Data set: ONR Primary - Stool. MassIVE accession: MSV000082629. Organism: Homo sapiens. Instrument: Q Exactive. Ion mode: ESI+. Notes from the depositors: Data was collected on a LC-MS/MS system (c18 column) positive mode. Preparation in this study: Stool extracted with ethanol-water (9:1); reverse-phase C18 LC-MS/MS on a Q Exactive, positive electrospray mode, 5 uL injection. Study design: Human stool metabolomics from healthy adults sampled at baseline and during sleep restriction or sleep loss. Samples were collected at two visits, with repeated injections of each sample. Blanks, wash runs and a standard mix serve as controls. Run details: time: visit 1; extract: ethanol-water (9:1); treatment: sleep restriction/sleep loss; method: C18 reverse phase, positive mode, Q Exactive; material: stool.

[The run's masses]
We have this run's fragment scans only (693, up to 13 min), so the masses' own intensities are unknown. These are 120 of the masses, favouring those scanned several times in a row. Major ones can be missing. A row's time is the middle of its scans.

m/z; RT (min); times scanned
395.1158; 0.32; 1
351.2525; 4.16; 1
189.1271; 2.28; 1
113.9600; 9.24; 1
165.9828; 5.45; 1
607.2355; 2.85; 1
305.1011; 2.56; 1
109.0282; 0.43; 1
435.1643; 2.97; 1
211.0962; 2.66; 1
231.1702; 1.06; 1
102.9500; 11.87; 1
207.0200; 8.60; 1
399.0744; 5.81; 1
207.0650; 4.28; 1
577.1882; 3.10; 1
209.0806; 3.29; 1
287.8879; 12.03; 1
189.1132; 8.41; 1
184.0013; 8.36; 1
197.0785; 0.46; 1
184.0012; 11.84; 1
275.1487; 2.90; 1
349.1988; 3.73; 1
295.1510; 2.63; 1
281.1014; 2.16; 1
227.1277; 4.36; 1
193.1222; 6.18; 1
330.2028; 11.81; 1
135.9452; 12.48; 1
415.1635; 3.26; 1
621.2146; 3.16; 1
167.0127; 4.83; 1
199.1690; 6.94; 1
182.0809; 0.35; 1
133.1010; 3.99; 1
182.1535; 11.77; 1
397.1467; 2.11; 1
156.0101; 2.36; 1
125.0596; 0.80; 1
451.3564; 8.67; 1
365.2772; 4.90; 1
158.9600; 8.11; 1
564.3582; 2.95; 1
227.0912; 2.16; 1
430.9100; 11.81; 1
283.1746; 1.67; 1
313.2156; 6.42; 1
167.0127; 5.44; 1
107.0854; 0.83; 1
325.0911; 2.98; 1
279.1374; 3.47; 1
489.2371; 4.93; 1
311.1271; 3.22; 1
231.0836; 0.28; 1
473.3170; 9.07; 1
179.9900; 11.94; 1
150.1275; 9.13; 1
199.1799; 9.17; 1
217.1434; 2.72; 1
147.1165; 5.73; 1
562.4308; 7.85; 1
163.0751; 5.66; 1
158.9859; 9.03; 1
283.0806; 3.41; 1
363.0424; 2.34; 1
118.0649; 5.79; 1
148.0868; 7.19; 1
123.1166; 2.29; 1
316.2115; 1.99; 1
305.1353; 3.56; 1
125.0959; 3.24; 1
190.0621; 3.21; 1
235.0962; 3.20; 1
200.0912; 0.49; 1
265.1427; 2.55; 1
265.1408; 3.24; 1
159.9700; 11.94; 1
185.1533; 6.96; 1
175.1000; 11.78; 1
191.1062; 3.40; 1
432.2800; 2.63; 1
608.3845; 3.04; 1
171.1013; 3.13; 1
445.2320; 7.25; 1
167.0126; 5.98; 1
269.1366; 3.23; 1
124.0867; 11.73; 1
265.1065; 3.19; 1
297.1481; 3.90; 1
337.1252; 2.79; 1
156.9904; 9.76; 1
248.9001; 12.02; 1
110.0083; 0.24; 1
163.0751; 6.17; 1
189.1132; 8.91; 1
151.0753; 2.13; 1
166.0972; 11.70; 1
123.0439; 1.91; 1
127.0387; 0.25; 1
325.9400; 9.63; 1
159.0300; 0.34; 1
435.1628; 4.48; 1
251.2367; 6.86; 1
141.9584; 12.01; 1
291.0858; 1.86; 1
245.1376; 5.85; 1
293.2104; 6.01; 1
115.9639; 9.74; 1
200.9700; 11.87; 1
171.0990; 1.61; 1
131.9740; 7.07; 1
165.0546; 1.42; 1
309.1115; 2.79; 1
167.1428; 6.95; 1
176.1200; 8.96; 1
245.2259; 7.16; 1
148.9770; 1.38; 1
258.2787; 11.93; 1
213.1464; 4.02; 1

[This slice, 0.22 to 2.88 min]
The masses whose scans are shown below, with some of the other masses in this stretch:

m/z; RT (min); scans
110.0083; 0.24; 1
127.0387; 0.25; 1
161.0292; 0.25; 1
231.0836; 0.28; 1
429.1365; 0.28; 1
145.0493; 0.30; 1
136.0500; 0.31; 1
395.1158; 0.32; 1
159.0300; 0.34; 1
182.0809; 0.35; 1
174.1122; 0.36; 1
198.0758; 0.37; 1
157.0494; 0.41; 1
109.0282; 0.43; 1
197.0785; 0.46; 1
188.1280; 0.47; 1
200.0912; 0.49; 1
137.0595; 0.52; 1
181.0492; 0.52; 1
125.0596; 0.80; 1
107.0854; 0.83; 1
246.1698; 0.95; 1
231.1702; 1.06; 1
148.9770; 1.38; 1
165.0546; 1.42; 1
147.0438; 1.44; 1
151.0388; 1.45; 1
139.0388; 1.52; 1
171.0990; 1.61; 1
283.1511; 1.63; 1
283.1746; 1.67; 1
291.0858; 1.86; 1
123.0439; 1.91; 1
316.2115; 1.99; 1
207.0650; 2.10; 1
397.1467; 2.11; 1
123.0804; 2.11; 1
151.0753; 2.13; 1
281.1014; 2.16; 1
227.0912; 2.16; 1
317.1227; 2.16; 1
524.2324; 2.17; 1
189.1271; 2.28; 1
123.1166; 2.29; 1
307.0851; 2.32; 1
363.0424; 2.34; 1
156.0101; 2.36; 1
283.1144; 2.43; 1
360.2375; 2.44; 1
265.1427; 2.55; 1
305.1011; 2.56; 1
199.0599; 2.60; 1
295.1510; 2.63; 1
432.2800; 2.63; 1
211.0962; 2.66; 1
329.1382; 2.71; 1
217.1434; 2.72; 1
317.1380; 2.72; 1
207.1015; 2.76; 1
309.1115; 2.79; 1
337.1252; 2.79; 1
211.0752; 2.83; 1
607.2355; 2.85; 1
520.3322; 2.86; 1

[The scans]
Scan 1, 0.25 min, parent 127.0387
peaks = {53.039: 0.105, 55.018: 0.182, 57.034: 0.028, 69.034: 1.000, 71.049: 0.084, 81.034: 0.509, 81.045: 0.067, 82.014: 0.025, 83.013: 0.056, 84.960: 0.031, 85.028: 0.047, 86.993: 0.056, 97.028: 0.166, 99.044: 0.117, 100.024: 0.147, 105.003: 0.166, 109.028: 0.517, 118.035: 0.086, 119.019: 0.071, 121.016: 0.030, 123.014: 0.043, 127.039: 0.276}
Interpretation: Composition C6H7O3+; not identified further. (p = 1.00).
Peak assignments:
- 127.039: C6H7O3+ precursor
- 109.028: C6H5O2+
- 99.044: C5H7O2+
- 97.028: C5H5O2+
- 85.028: C4H5O2+
- 83.013: C4H3O2+
- 81.034: C5H5O+
- 71.049: C4H7O+
- 69.034: C4H5O+
- 55.018: C3H3O+
- 53.039: C4H5+

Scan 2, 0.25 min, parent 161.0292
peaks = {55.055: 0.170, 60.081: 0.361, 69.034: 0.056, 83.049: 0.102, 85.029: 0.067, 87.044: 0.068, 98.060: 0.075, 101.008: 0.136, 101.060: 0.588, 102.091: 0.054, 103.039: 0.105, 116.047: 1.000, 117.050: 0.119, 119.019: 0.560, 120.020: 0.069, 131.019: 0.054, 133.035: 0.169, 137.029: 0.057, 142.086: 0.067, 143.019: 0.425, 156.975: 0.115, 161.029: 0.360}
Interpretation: Neutral losses: H2O to 143.019, CO to 133.035, C2H2O to 119.019, C2H4O2 to 101.008. By mass alone: 55.055 C4H7+.

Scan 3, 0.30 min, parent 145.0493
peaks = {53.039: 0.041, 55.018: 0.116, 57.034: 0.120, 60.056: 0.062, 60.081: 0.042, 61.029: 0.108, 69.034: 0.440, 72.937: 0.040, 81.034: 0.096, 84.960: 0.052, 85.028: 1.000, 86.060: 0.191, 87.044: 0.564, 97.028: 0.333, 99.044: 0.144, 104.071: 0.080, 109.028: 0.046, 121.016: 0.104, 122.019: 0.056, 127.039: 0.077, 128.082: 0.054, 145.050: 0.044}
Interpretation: Composition C6H9O4+; not identified further. (p = 1.00).
Peak assignments:
- 145.050: C6H9O4+ precursor
- 127.039: C6H7O3+
- 109.028: C6H5O2+
- 99.044: C5H7O2+
- 97.028: C5H5O2+
- 87.044: C4H7O2+
- 85.028: C4H5O2+
- 81.034: C5H5O+
- 69.034: C4H5O+
- 61.029: C2H5O2+
- 57.034: C3H5O+
- 55.018: C3H3O+
- 53.039: C4H5+

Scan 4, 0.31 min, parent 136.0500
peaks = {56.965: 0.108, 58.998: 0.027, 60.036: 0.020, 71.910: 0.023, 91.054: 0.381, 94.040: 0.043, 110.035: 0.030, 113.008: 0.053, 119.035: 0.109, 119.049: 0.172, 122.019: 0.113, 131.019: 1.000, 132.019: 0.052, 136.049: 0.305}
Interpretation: By mass alone: 91.054 C7H7+. Possible markers: 91.054 (benzyl or tropylium).

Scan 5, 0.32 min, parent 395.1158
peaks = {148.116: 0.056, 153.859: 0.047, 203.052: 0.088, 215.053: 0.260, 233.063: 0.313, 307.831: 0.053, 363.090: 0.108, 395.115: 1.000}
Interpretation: Ion C13H24NaO12+, likely [M+Na]+ of C13H24O12; structure open. (p = 0.95). Class: Organooxygen compounds.
Ranked candidates for C13H24O12 [M+Na]+:
- COC1(OC2(CO)OC(CO)C(O)C2O)OC(CO)C(O)C(O)C1O: 0.46
- COC1(OC2OC(CO)C(O)C(O)C2O)OC(CO)C(O)C(O)C1O: 0.29
- COC1(O)C(O)C(CO)OC(OC2C(CO)OC(O)C(O)C2O)C1O: 0.04
- something else: 0.21
Peak assignments:
- 395.115: C13H24NaO12+ precursor
- 363.090: C12H20NaO11+
- 233.063: C7H14NaO7+
- 215.053: C7H12NaO6+
- 203.052: C6H12NaO6+

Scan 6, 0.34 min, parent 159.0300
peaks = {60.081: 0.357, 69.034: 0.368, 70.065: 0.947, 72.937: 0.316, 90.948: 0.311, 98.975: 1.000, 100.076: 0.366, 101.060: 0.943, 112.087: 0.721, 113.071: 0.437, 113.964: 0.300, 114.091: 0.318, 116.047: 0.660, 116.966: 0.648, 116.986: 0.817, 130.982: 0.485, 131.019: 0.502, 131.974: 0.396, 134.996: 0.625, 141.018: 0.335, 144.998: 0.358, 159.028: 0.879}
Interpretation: By mass alone: 141.018 C6H5O4+, 69.034 C4H5O+.

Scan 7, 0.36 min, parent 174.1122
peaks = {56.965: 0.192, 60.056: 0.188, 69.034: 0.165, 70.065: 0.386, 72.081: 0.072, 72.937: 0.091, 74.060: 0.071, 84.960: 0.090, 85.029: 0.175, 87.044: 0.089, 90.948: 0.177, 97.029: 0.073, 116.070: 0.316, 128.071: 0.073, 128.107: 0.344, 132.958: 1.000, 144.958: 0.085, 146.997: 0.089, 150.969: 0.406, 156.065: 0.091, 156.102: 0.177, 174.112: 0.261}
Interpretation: Ion C8H16NO3+, likely [M+H]+ of C8H15NO3; structure open.

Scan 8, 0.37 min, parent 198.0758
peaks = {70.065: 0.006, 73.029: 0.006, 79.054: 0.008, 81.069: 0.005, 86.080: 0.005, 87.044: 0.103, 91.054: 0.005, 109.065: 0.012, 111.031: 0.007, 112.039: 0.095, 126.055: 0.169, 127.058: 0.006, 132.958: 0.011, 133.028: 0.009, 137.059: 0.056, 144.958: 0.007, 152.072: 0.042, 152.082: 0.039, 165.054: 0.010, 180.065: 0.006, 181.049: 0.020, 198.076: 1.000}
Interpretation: Ion C9H12NO4+, likely [M+H]+ of C9H11NO4; structure open. (p = 0.84).
Ranked candidates for C9H11NO4 [M+H]+:
- 4-(3-hydroxy-2-oxo-1-pyridinyl)butanoic acid, O=C(O)CCCn1cccc(O)c1=O: 0.05
- Endostemonine B, CC(CC(=O)O)OC(=O)c1ccc[nH]1: 0.05
- something else: 0.90
Peak assignments:
- 198.076: C9H12NO4+ precursor
- 181.049: C9H9O4+
- 137.059: C8H9O2+
- 133.028: C8H5O2+
- 126.055: C6H8NO2+
- 112.039: C5H6NO2+
- 109.065: C7H9O+
- 87.044: C4H7O2+
- 79.054: C6H7+

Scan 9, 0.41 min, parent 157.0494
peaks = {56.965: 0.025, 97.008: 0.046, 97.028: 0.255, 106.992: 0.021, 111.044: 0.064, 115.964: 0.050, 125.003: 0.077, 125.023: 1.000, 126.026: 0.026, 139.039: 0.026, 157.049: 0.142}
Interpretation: Ion C7H9O4+, likely [M+H]+ of C7H8O4; structure open. (p = 0.96).
Peak assignments:
- 157.049: C7H9O4+ precursor
- 125.023: C6H5O3+
- 111.044: C6H7O2+
- 97.028: C5H5O2+

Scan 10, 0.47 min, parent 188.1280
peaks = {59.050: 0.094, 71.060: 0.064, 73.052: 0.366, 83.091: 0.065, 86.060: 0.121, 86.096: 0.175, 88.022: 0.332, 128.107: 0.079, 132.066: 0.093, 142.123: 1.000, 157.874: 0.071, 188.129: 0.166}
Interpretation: Composition C9H18NO3+; not identified further. (p = 0.99).
Ranked candidates for C9H19NO4 [M+H-H2O]+:
- CC(C)CC(NC(C)C(O)O)C(=O)O: 0.15
- CCC(C)C(NC(C)C(O)O)C(=O)O: 0.03
- something else: 0.82
Peak assignments:
- 188.129: C9H18NO3+ precursor
- 142.123: C8H16NO+
- 132.066: C5H10NO3+
- 128.107: C7H14NO+
- 86.096: C5H12N+
- 86.060: C4H8NO+
- 59.050: C3H7O+

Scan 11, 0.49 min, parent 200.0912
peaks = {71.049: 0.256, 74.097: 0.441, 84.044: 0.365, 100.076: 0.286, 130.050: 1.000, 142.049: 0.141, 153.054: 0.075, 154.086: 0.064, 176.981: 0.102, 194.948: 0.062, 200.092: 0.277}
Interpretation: Composition C9H14NO4+; not identified further. (p = 1.00).
Ranked candidates for C9H13NO4 [M+H]+:
- 5-oxo-1-(3-oxobutyl)pyrrolidine-2-carboxylic acid, CC(=O)CCN1C(=O)CCC1C(=O)O: 0.45
- 1-butanoyl-5-oxopyrrolidine-2-carboxylic acid, CCCC(=O)N1C(=O)CCC1C(=O)O: 0.06
- 1-(2-methylpropanoyl)-5-oxopyrrolidine-2-carboxylic acid, CC(C)C(=O)N1C(=O)CCC1C(=O)O: 0.05
- 3-methyl-4-(3-oxobutyl)morpholine-2,5-dione, CC(=O)CCN1C(=O)COC(=O)C1C: 0.04
- O=C1CCC(C(=O)OCC=CCO)N1 (in silico): 0.03
- something else: 0.37
Peak assignments:
- 200.092: C9H14NO4+ precursor
- 154.086: C8H12NO2+
- 153.054: C8H9O3+
- 142.049: C6H8NO3+
- 130.050: C5H8NO3+
- 100.076: C5H10NO+
- 84.044: C4H6NO+
- 71.049: C4H7O+

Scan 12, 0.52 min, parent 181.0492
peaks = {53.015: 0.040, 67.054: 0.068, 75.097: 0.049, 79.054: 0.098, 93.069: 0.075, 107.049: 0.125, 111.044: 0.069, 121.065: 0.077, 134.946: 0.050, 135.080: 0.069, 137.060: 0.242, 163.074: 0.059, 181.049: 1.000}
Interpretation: Composition C9H9O4+; not identified further. (p = 0.95).
Peak assignments:
- 181.049: C9H9O4+ precursor
- 137.060: C8H9O2+
- 111.044: C6H7O2+
- 107.049: C7H7O+
- 93.069: C7H9+
- 79.054: C6H7+
- 67.054: C5H7+

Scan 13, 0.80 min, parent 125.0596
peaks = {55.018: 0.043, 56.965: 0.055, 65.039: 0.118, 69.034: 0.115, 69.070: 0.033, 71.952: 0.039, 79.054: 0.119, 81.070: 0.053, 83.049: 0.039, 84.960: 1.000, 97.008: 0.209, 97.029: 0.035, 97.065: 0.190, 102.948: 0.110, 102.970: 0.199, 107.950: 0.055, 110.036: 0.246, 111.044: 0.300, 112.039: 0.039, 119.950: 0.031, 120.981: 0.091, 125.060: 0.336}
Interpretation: Ion C7H9O2+, likely [M+H]+ of C7H8O2; structure open.

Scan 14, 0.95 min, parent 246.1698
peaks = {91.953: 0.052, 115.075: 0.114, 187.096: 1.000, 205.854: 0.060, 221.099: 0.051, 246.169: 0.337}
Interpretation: Composition C12H24NO4+; not identified further. (p = 0.95).
Peak assignments:
- 246.169: C12H24NO4+ precursor
- 187.096: C9H15O4+
- 115.075: C6H11O2+

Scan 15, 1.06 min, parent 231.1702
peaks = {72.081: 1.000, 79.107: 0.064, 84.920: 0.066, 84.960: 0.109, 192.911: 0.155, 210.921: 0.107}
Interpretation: Ion C11H23N2O3+, likely [M+H]+ of C11H22N2O3; structure open. (p = 0.96).
Peak assignments:
- 72.081: C4H10N+

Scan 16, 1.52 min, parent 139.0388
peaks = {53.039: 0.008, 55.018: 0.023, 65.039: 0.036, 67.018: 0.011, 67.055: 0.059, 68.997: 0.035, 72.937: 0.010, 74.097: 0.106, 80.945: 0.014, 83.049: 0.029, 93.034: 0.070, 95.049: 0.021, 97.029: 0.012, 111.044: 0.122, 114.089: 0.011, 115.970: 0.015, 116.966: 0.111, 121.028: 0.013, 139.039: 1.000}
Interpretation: Composition C7H7O3+; not identified further. (p = 0.98).
Ranked candidates for C7H6O3 [M+H]+:
- 3,6-dihydroxycyclohepta-2,4,6-trien-1-one, O=c1cc(O)ccc(O)c1: 0.18
- O=c1ccc(O)ccc1O (in silico): 0.05
- something else: 0.77
Peak assignments:
- 139.039: C7H7O3+ precursor
- 121.028: C7H5O2+
- 111.044: C6H7O2+
- 97.029: C5H5O2+
- 95.049: C6H7O+
- 93.034: C6H5O+
- 83.049: C5H7O+
- 68.997: C3HO2+
- 67.055: C5H7+
- 67.018: C4H3O+
- 65.039: C5H5+
- 55.018: C3H3O+
- 53.039: C4H5+

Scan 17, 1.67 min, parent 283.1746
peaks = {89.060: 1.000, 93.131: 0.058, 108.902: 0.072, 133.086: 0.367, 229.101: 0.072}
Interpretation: Best structure, with high confidence: Hexaethylene glycol, OCCOCCOCCOCCOCCOCCO (C12H26O7, [M+H]+). (p = 0.90).
Ranked candidates for C12H26O7 [M+H]+:
- Hexaethylene glycol, OCCOCCOCCOCCOCCOCCO: 0.90
- something else: 0.10
Peak assignments:
- 133.086: C6H13O3+ from *CCOCCOCCO
- 89.060: C4H9O2+ from *CCOCCO

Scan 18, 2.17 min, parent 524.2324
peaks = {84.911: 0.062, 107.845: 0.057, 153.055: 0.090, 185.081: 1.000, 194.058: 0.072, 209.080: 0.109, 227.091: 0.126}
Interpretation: Ion C22H38NO13+, likely [M+NH4]+ of C22H34O13; structure open. (p = 0.96).
Peak assignments:
- 227.091: C11H15O5+
- 209.080: C11H13O4+
- 185.081: C9H13O4+
- 153.055: C8H9O3+

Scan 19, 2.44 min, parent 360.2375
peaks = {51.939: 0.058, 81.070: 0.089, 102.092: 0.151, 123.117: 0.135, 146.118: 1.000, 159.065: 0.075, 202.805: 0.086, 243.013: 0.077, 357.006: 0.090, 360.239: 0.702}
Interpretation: Ion C18H34NO6+, likely [M+H]+ of C18H33NO6; structure open. (p = 0.94).
Ranked candidates for C18H33NO6 [M+H]+:
- COC(=O)CCC(=O)OC1CC(C)(C)N(OCC(C)(C)O)C(C)(C)C1: 0.04
- CC(C)(O)CON1C(C)(C)CC(OC(=O)CCCC(=O)O)CC1(C)C: 0.03
- CC1(C)CC(O)CC(C)(C)N1CCOCCOC(=O)CCCC(=O)O (in silico): 0.03
- something else: 0.90
Peak assignments:
- 360.239: C18H34NO6+ precursor
- 159.065: C7H11O4+
- 146.118: C7H16NO2+
- 123.117: C9H15+
- 102.092: C5H12NO+
- 81.070: C6H9+

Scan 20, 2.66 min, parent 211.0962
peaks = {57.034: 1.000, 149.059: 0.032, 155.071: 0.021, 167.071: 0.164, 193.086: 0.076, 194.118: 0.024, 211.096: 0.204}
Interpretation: Ion C11H15O4+, likely [M+H]+ of C11H14O4; structure open. (p = 0.96).
Ranked candidates for C11H14O4 [M+H]+:
- Propiosyringone, CCC(=O)c1cc(OC)c(O)c(OC)c1: 0.14
- something else: 0.86
Peak assignments:
- 211.096: C11H15O4+ precursor
- 193.086: C11H13O3+
- 167.071: C9H11O3+
- 57.034: C3H5O+

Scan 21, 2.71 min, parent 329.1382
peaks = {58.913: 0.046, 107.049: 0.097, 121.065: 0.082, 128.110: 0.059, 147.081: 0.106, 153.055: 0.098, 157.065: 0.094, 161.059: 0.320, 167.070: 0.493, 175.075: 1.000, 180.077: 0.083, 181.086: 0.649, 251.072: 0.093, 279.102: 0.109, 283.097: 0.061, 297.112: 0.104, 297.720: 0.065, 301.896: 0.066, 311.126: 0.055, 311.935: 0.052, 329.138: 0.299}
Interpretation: Composition C19H21O5+; not identified further. (p = 0.97).
Peak assignments:
- 329.138: C19H21O5+ precursor
- 297.112: C18H17O4+
- 279.102: C18H15O3+
- 181.086: C10H13O3+
- 175.075: C11H11O2+
- 167.070: C9H11O3+
- 161.059: C10H9O2+
- 157.065: C11H9O+
- 153.055: C8H9O3+
- 147.081: C10H11O+
- 121.065: C8H9O+
- 107.049: C7H7O+

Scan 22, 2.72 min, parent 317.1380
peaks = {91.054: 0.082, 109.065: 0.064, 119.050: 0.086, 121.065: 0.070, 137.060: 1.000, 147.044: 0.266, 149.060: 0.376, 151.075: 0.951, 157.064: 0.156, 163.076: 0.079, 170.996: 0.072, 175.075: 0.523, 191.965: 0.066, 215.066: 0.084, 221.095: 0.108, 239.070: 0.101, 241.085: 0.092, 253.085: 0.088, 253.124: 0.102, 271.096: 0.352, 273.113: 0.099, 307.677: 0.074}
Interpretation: Ion C18H21O5+, likely [M+H]+ of C18H20O5; structure open. (p = 0.93).
Peak assignments:
- 273.113: C16H17O4+
- 271.096: C16H15O4+
- 253.085: C16H13O3+
- 241.085: C15H13O3+
- 239.070: C15H11O3+
- 175.075: C11H11O2+
- 163.076: C10H11O2+
- 157.064: C11H9O+
- 151.075: C9H11O2+
- 149.060: C9H9O2+
- 147.044: C9H7O2+
- 137.060: C8H9O2+
- 121.065: C8H9O+
- 119.050: C8H7O+
- 109.065: C7H9O+
- 91.054: C7H7+

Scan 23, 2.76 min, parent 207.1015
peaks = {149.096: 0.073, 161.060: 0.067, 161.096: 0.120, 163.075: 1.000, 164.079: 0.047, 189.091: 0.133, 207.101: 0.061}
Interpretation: Composition C12H15O3+; not identified further. (p = 1.00).
Peak assignments:
- 207.101: C12H15O3+ precursor
- 189.091: C12H13O2+
- 163.075: C10H11O2+
- 161.096: C11H13O+
- 161.060: C10H9O2+
- 149.096: C10H13O+

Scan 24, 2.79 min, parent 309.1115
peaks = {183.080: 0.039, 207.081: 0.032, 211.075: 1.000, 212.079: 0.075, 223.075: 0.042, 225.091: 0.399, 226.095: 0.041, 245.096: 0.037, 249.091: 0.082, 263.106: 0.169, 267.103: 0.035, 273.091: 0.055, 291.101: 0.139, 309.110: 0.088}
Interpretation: Composition C19H17O4+; not identified further. (p = 1.00).
Peak assignments:
- 309.110: C19H17O4+ precursor
- 291.101: C19H15O3+
- 273.091: C19H13O2+
- 263.106: C18H15O2+
- 249.091: C17H13O2+
- 225.091: C15H13O2+
- 223.075: C15H11O2+
- 211.075: C14H11O2+

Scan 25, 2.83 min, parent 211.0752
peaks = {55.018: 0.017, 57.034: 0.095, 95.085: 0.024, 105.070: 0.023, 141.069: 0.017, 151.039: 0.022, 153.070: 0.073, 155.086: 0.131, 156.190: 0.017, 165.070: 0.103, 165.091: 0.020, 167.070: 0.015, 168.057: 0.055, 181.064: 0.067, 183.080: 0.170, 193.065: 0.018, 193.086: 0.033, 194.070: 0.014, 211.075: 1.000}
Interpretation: Composition C14H11O2+; not identified further. (p = 1.00).
Peak assignments:
- 211.075: C14H11O2+ precursor
- 193.065: C14H9O+
- 183.080: C13H11O+
- 181.064: C13H9O+
- 168.057: C12H8O+•
- 165.070: C13H9+
- 155.086: C12H11+
- 153.070: C12H9+
- 141.069: C11H9+
- 57.034: C3H5O+
- 55.018: C3H3O+

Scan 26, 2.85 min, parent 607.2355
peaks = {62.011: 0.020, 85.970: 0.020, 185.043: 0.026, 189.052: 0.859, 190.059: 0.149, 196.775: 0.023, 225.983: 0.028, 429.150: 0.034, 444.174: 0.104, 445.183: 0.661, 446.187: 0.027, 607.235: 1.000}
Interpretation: Ion C28H40NaO13+, likely [M+Na]+ of C28H40O13; structure open. (p = 0.97).
Ranked candidates for C28H40O13 [M+Na]+:
- COc1cc(CC(CO)C(CO)Cc2cc(OC)c(OC3OC(CO)C(O)C(O)C3O)c(OC)c2)cc(OC)c1O: 0.45
- COCC(Cc1cc(OC)c(O)c(OC)c1)C(COC1OC(CO)C(O)C(O)C1O)Cc1cc(O)c(O)c(OC)c1: 0.04
- COc1cc(CC(CO)C(COC2OC(CO)C(O)C(O)C2O)Cc2cc(OC)c(O)c(OC)c2)cc(OC)c1O: 0.03
- something else: 0.48
Peak assignments:
- 607.235: C28H40NaO13+ precursor
- 445.183: C22H30NaO8+
- 444.174: C22H29NaO8+•
- 190.059: C9H11NaO3+•
- 189.052: C9H10NaO3+

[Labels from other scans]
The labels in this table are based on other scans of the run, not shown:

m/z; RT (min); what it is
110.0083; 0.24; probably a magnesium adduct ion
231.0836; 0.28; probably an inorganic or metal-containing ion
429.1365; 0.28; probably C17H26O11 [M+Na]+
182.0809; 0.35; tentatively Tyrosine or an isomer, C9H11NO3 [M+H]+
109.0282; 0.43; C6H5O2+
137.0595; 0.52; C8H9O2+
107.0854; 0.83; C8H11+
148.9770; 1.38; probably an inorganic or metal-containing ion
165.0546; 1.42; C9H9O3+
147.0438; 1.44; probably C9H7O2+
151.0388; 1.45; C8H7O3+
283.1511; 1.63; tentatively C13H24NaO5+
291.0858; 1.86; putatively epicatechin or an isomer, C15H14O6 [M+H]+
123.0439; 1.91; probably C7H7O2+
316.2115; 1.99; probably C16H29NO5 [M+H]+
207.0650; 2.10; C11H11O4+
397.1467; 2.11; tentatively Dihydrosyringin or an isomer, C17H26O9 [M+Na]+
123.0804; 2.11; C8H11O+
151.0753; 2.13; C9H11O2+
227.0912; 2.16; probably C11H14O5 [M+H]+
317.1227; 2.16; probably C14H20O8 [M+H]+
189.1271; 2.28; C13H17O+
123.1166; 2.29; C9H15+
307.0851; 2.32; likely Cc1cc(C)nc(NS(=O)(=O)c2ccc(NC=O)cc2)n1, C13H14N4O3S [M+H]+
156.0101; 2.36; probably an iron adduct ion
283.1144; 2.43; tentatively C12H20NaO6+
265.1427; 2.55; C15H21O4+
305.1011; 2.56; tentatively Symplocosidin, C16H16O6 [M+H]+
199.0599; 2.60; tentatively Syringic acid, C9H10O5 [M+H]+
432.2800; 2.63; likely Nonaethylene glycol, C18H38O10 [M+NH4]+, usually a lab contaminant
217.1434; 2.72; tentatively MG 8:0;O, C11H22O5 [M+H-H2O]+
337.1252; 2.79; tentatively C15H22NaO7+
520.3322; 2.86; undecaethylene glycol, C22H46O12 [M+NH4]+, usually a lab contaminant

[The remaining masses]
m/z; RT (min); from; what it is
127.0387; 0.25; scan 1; C6H7O3+
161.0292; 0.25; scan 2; unlabelled
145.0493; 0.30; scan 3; C6H9O4+
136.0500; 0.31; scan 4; unlabelled
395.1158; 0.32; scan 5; probably C13H24O12 [M+Na]+
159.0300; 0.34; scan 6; unlabelled
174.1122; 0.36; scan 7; probably C8H15NO3 [M+H]+
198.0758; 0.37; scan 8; probably C9H11NO4 [M+H]+
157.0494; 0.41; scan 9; probably C7H8O4 [M+H]+
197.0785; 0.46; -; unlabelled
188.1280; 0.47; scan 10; C9H18NO3+
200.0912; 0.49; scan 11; C9H14NO4+
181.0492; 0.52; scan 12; C9H9O4+
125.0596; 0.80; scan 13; probably C7H8O2 [M+H]+
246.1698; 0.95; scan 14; C12H24NO4+
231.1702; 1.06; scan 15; probably C11H22N2O3 [M+H]+
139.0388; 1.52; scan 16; C7H7O3+
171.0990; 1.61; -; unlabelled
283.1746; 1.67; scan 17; Hexaethylene glycol, C12H26O7 [M+H]+, usually a lab contaminant
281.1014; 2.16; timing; probably [M+H-2H2O]+ of the molecule that gives 317.1227 (C14H20O8)
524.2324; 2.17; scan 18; probably C22H34O13 [M+NH4]+
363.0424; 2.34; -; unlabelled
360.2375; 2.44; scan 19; probably C18H33NO6 [M+H]+
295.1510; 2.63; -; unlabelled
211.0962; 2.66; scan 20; probably C11H14O4 [M+H]+
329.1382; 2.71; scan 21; C19H21O5+
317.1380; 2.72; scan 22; probably C18H20O5 [M+H]+
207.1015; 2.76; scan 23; C12H15O3+
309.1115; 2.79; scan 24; C19H17O4+
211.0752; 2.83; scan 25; C14H11O2+
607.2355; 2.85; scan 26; probably C28H40O13 [M+Na]+

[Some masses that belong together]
- At 2.16 min, 2 masses probably come from one molecule, C14H20O8: 317.1227 [M+H]+ and 281.1014 [M+H-2H2O]+.